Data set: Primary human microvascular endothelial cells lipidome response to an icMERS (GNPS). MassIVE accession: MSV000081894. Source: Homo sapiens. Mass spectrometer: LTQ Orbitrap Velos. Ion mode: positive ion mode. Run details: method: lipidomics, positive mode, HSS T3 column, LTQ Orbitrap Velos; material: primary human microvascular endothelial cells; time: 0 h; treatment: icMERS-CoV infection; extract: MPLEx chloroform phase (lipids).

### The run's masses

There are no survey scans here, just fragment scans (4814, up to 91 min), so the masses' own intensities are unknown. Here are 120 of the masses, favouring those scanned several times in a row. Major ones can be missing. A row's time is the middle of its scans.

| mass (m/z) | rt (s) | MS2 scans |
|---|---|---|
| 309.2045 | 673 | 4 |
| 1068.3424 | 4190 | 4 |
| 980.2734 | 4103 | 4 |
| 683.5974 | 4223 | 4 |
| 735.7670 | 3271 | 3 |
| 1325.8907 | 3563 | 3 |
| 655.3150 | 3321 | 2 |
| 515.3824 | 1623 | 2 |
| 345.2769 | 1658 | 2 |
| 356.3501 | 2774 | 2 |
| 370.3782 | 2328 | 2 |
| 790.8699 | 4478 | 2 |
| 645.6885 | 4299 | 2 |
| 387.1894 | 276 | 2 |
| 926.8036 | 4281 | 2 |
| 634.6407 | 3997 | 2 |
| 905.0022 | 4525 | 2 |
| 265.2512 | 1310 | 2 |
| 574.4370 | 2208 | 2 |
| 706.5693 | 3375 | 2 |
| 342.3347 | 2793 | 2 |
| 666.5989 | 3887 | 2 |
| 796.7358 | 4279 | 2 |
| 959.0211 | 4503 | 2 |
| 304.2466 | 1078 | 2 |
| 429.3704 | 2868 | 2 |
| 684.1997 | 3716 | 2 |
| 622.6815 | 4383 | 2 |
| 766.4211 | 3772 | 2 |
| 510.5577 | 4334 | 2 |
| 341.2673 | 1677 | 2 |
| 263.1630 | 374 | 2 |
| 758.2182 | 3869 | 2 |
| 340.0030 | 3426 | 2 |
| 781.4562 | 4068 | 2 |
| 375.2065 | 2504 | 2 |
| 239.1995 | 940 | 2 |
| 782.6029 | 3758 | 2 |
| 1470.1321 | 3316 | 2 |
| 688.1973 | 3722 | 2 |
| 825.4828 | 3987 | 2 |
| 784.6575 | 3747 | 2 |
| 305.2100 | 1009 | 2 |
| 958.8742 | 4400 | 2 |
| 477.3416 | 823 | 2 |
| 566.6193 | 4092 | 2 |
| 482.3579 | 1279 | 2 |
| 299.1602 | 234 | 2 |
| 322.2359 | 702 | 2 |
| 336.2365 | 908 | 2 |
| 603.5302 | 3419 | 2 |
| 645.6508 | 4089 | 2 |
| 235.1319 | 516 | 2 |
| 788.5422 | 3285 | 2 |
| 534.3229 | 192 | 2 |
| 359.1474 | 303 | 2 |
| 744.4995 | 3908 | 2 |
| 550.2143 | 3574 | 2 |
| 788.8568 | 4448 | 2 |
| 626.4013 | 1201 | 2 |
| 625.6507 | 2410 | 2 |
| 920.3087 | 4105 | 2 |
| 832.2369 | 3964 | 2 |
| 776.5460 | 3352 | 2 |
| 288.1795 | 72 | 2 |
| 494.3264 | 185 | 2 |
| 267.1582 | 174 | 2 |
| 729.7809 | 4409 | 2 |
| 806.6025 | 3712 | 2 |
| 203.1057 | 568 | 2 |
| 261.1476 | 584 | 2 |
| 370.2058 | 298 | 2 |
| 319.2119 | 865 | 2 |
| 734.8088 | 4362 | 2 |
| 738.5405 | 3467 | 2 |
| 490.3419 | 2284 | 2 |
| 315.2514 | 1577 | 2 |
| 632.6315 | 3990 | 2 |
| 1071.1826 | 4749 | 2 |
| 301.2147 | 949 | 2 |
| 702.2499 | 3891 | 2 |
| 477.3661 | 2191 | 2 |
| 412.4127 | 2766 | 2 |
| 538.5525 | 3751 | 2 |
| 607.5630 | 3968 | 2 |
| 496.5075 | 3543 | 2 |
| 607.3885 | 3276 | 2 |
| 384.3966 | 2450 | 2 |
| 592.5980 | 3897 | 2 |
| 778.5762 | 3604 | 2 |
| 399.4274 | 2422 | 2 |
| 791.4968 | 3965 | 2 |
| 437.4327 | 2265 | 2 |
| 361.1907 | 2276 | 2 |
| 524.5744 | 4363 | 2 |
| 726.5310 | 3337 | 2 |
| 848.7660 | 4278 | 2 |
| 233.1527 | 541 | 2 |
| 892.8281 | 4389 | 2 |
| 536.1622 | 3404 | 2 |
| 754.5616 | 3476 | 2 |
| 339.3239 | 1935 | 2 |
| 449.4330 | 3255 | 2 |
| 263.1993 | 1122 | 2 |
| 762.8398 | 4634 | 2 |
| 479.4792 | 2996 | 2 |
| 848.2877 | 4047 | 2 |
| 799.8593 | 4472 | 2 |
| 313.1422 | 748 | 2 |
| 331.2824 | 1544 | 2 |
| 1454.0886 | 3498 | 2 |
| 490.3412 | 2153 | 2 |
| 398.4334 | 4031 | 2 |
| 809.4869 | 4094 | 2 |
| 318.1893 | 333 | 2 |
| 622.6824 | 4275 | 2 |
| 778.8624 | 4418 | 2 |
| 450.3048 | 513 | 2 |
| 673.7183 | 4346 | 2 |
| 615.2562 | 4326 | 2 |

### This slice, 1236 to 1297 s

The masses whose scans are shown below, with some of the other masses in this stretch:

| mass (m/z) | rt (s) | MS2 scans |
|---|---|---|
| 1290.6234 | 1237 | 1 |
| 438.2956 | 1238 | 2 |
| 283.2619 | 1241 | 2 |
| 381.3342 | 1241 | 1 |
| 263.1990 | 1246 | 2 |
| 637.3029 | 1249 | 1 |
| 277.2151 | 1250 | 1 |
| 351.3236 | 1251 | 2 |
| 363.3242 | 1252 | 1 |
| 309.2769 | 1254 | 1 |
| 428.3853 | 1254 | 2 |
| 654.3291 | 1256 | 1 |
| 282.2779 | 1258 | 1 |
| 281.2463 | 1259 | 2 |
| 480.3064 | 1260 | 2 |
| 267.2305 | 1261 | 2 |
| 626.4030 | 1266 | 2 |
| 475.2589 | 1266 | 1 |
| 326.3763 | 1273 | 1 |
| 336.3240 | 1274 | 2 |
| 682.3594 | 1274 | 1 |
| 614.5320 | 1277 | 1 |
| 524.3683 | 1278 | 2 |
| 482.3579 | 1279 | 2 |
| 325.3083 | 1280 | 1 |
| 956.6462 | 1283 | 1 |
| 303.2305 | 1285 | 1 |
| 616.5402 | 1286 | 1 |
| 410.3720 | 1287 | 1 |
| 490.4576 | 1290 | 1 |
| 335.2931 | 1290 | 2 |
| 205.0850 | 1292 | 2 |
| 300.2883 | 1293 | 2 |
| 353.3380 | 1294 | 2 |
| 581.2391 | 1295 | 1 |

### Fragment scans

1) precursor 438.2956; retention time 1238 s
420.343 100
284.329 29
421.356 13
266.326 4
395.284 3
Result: Ion formula C21H45NO6P+; adduct and structure open. A better scan would help confirm this. Much of the strong signal is not assigned to this ion.

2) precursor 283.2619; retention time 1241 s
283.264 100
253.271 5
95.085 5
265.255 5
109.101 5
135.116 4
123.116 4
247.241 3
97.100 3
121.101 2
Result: C18H35O2+; most likely C18H34O2 as [M+H]+. No structure assigned.
Peak formulas, by exact mass: 95.085: C7H11+ | 97.100: C7H13+ | 109.101: C8H13+ | 121.101: C9H13+ | 123.116: C9H15+ | 135.116: C10H15+ | 247.241: C18H31+ (loss of 2 H2O) | 283.264: C18H35O2+ precursor

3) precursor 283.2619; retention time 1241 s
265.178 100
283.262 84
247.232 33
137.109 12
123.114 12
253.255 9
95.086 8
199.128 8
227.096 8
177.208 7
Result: Best ion formula, uncertain: C18H35O2+.

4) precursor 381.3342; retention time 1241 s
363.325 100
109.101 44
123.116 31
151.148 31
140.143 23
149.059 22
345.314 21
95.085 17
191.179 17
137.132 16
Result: C24H45O3+; most likely C24H44O3 as [M+H]+. No structure assigned.
Peak formulas, by exact mass: 95.085: C7H11+ | 109.101: C8H13+ | 123.116: C9H15+ | 137.132: C10H17+ | 151.148: C11H19+ | 191.179: C14H23+ | 345.314: C24H41O+ (loss of 2 H2O) | 363.325: C24H43O2+ (loss of H2O)

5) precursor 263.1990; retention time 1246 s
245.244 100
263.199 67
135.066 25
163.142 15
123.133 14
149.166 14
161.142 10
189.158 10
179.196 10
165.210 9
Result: Ion formula C17H27O2+; adduct and structure open. A better scan would help confirm this. Much of the strong signal is not assigned to this ion.

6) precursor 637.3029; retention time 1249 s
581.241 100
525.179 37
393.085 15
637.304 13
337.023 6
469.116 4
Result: Best ion formula, uncertain: C33H51O8P2+. This ion alone may not settle the call.
Peak formulas, by exact mass: 337.023: C11H15O8P2+ | 393.085: C15H23O8P2+ | 469.116: C21H27O8P2+ | 525.179: C25H35O8P2+ | 581.241: C29H43O8P2+ (loss of C4H8) | 637.304: C33H51O8P2+ precursor

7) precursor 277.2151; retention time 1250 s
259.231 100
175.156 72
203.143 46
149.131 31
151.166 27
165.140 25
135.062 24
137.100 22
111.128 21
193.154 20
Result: Ion formula C18H29O2+; adduct and structure open. A better scan would help confirm this. Much of the strong signal is not assigned to this ion.

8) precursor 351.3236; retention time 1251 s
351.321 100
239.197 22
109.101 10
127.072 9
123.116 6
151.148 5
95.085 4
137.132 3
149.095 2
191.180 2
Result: Fragments with one fitting formula: 151.148 C11H19+, 137.132 C10H17+, 123.116 C9H15+, 109.101 C8H13+, 95.085 C7H11+.

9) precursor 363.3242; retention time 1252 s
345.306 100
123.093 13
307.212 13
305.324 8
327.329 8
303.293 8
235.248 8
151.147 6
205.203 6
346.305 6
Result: Best ion formula, uncertain: C24H43O2+. A better scan would help confirm this. Much of the strong signal is not assigned to this ion.

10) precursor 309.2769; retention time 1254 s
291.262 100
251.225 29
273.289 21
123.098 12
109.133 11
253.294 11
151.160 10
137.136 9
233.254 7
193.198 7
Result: Best ion formula, uncertain: C20H37O2+.

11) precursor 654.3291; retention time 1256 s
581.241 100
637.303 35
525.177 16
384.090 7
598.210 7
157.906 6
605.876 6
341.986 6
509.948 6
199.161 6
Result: Best ion formula, uncertain: C33H54NO8P2+.
Peak formulas, by exact mass: 525.177: C25H35O8P2+ | 581.241: C29H43O8P2+ (loss of C4H11N) | 637.303: C33H51O8P2+ (loss of NH3)
Chance of each structure for C33H50O8P2 [M+NH4]+: CC(C)(C)c1ccc(OP2(=O)OCC3(CO2)COP(=O)(Oc2ccc(C(C)(C)C)cc2C(C)(C)C)OC3)c(C(C)(C)C)c1 (0.33) | not listed (0.67)

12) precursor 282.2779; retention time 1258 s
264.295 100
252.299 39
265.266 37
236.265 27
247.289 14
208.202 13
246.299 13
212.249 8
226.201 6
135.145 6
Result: Best ion formula, uncertain: C18H36NO+.

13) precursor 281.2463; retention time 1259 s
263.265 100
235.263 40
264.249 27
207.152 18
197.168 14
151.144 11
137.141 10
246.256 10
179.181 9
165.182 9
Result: Ion formula C18H33O2+; adduct and structure open. A better scan would help confirm this. Much of the strong signal is not assigned to this ion.

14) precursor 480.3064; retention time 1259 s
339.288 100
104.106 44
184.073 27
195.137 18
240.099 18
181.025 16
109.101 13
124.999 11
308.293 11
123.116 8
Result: Ion formula C23H47NO7P+; adduct and structure open. Likely class: Glycerophospholipids.
Peak formulas, by exact mass: 104.106: C5H14NO+ | 109.101: C8H13+ | 123.116: C9H15+ | 124.999: C2H6O4P+ | 181.025: C5H10O5P+ | 184.073: C5H15NO4P+ | 195.137: C12H19O2+ | 240.099: C8H19NO5P+ | 308.293: C20H38NO+ | 339.288: C21H39O3+

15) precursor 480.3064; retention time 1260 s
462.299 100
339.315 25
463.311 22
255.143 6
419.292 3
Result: Ion formula C23H47NO7P+; adduct and structure open. A better scan would help confirm this.

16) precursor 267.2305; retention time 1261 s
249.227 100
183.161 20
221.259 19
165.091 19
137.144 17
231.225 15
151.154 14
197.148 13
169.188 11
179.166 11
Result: Best ion formula, uncertain: C17H31O2+. Much of the strong signal is not assigned to this ion.

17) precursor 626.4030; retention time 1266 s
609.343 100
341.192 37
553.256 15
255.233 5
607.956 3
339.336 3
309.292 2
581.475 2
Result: Ion formula C37H56NO7+; adduct and structure open. A better scan would help confirm this. Much of the strong signal is not assigned to this ion.

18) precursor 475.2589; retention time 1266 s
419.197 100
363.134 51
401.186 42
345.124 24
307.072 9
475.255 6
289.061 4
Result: Ranked ion formulas (unconfirmed): C27H40O5P+, score 0.55. If right, neutral C27H39O5P, [M+H]+. If C27H40O5P+: peaks explained: 419.197 C23H32O5P+, 401.186 C23H30O4P+, 363.134 C19H24O5P+, 345.124 C19H22O4P+, 307.072 C15H16O5P+, 289.061 C15H14O4P+. Precursor loses C4H8 to 419.197.

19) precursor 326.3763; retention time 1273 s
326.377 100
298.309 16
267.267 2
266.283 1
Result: Best ion formula, uncertain: C22H48N+. A better scan would help confirm this.

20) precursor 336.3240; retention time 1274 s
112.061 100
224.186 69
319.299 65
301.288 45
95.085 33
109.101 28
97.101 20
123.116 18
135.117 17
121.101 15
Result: Ion formula C22H42NO+; adduct and structure open.
Peak formulas, by exact mass: 95.085: C7H11+ | 97.101: C7H13+ | 109.101: C8H13+ | 121.101: C9H13+ | 123.116: C9H15+ | 135.117: C10H15+ | 301.288: C22H37+ (loss of H2O + NH3) | 319.299: C22H39O+ (loss of NH3)

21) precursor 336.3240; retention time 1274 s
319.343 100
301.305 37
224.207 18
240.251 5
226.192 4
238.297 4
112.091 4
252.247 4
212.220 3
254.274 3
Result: Ion formula C22H42NO+; adduct and structure open. A better scan would help confirm this. Much of the strong signal is not assigned to this ion.

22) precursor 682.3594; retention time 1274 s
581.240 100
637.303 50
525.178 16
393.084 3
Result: Ranked ion formulas (unconfirmed): C31H56NO15+, score 0.39. Precursor loses C2H7N to 637.303.

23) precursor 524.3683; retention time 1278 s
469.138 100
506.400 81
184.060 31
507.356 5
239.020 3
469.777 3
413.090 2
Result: Best ion formula, uncertain: C26H55NO7P+. Much of the strong signal is not assigned to this ion.

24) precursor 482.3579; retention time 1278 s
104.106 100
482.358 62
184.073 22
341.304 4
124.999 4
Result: Likely the lipid LPC O-16:0 (C24H52NO6P, [M+H]+).
Peak formulas, by exact mass: 104.106: C5H14NO+ | 184.073: C5H15NO4P+ | 341.304: C21H41O3+ | 482.358: C24H53NO6P+ precursor

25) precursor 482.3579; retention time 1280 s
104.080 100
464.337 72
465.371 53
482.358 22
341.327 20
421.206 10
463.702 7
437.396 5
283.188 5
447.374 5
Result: Ion formula C24H53NO6P+; adduct and structure open. A better scan would help confirm this. Much of the strong signal is not assigned to this ion.

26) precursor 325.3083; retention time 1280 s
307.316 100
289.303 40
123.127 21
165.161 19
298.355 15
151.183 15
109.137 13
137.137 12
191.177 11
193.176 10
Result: Best ion formula, uncertain: C21H41O2+. A better scan would help confirm this. Much of the strong signal is not assigned to this ion.

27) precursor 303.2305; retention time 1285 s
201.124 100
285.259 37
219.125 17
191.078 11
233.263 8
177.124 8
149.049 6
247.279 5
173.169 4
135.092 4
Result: Best ion formula, uncertain: C20H31O2+. A better scan would help confirm this. Much of the strong signal is not assigned to this ion.

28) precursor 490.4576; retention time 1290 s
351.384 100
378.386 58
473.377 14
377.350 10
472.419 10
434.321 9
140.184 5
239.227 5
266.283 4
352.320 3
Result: C28H56N7+; most likely C28H55N7 as [M+H]+. No structure assigned. A better scan would help confirm this.
Peak formulas, by exact mass: 377.350: C22H43N5+•

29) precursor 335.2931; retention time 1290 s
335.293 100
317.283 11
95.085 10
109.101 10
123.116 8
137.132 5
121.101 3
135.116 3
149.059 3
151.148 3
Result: C22H39O2+; most likely C22H38O2 as [M+H]+. No structure assigned. Likely class: Fatty Acyls.
Peak formulas, by exact mass: 95.085: C7H11+ | 109.101: C8H13+ | 121.101: C9H13+ | 123.116: C9H15+ | 135.116: C10H15+ | 137.132: C10H17+ | 151.148: C11H19+ | 317.283: C22H37O+ (loss of H2O) | 335.293: C22H39O2+ precursor

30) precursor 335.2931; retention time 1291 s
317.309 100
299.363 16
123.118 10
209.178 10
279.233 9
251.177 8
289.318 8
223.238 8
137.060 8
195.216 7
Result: Ion formula C22H39O2+; adduct and structure open. A better scan would help confirm this. Much of the strong signal is not assigned to this ion.

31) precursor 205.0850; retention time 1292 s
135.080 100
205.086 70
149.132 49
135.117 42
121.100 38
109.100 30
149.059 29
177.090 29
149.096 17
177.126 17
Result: Best ion formula, uncertain: C12H13O3+.
Peak formulas, by exact mass: 121.100: C9H13+ (loss of C3O3) | 135.080: C9H11O+ (loss of C3H2O2) | 149.059: C9H9O2+ (loss of C3H4O) | 149.096: C10H13O+ (loss of C2O2) | 177.090: C11H13O2+ (loss of CO) | 205.086: C12H13O3+ precursor

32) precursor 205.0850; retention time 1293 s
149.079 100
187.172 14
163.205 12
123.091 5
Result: Best ion formula, uncertain: C12H13O3+. A better scan would help confirm this. Much of the strong signal is not assigned to this ion.

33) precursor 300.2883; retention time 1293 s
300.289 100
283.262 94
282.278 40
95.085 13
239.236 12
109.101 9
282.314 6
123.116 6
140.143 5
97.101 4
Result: Tentatively Palmitoylethanolamide, CCCCCCCCCCCCCCCC(=O)NCCO or a related isomer (C18H37NO2, [M+H]+). Likely class: Organonitrogen compounds.
Peak formulas, by exact mass: 95.085: C7H11+ | 97.101: C7H13+ | 109.101: C8H13+ | 123.116: C9H15+ | 140.143: C9H18N+ | 239.236: C16H31O+ (loss of C2H7NO) | 282.278: C18H36NO+ (loss of H2O) | 283.262: C18H35O2+ (loss of NH3) | 300.289: C18H38NO2+ precursor

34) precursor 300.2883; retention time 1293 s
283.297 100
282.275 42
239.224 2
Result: Ion formula C18H38NO2+; adduct and structure open. Much of the strong signal is not assigned to this ion.

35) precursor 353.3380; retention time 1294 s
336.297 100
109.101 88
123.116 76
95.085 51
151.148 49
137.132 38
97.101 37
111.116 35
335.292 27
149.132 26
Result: Fragments with one fitting formula: 151.148 C11H19+, 149.132 C11H17+, 137.132 C10H17+, 123.116 C9H15+, 111.116 C8H15+, 109.101 C8H13+, 97.101 C7H13+, 95.085 C7H11+.

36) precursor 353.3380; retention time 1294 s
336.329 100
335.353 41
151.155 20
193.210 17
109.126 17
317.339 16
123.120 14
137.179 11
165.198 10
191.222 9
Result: Best ion formula, uncertain: C23H45O2+. A better scan would help confirm this. Much of the strong signal is not assigned to this ion.

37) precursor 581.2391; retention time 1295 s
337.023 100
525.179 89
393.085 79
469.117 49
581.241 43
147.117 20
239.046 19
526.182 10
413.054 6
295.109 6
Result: Ranked ion formulas (unconfirmed): C23H42NaO15+, score 0.24. Precursor loses C4H8 to 525.179. Fragments with one fitting formula: 147.117 C11H15+.

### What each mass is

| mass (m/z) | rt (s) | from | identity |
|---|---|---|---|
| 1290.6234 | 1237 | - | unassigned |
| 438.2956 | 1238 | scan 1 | probably C21H45NO6P+ (the spectrum may be mixed) |
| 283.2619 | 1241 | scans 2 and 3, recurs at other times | probably C18H34O2 [M+H]+ (perhaps background, or a peak's tail) |
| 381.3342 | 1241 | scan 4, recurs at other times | probably C24H44O3 [M+H]+ (perhaps background, or a peak's tail) |
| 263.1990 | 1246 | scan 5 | probably C17H27O2+ (the spectrum may be mixed) |
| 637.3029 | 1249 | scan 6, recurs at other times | tentatively C33H51O8P2+ (perhaps background, or a peak's tail) |
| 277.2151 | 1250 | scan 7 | probably C18H29O2+ (the spectrum may be mixed) |
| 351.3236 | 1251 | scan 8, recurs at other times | unassigned (perhaps background, or a peak's tail) |
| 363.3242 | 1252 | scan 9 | tentatively C24H43O2+ (the spectrum may be mixed) |
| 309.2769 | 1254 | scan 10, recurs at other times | tentatively C20H37O2+ (perhaps background, or a peak's tail) |
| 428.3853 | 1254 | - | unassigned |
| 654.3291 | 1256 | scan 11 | tentatively C33H54NO8P2+ |
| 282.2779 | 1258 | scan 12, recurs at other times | tentatively C18H36NO+ (perhaps background, or a peak's tail) |
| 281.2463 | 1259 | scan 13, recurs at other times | probably C18H33O2+ (the spectrum may be mixed) (perhaps background, or a peak's tail) |
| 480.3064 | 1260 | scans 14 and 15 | C23H47NO7P+ |
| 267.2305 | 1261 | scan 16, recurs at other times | tentatively C17H31O2+ (the spectrum may be mixed) (perhaps background, or a peak's tail) |
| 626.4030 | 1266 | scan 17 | probably C37H56NO7+ (the spectrum may be mixed) |
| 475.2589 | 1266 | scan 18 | unassigned |
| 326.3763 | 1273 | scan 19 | tentatively C22H48N+ |
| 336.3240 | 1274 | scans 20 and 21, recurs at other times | C22H42NO+ (perhaps background, or a peak's tail) |
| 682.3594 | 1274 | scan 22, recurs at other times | unassigned (perhaps background, or a peak's tail) |
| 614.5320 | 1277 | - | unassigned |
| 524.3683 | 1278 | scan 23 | tentatively C26H55NO7P+ (the spectrum may be mixed) |
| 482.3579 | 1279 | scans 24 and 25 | likely LPC O-16:0, C24H52NO6P [M+H]+ |
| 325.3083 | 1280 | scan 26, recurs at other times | tentatively C21H41O2+ (the spectrum may be mixed) (perhaps background, or a peak's tail) |
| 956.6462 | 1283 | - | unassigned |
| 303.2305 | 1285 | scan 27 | tentatively C20H31O2+ (the spectrum may be mixed) |
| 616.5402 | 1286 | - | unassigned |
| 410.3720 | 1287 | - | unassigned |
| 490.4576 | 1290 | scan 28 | probably C28H55N7 [M+H]+ |
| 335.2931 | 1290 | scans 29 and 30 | probably C22H38O2 [M+H]+ |
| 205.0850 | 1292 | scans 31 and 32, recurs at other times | tentatively C12H13O3+ (perhaps background, or a peak's tail) |
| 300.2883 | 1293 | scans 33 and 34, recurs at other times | tentatively Palmitoylethanolamide or an isomer, C18H37NO2 [M+H]+ (perhaps background, or a peak's tail) |
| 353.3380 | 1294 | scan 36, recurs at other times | tentatively C23H45O2+ (the spectrum may be mixed) (perhaps background, or a peak's tail) |
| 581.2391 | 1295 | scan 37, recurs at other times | unassigned (perhaps background, or a peak's tail) |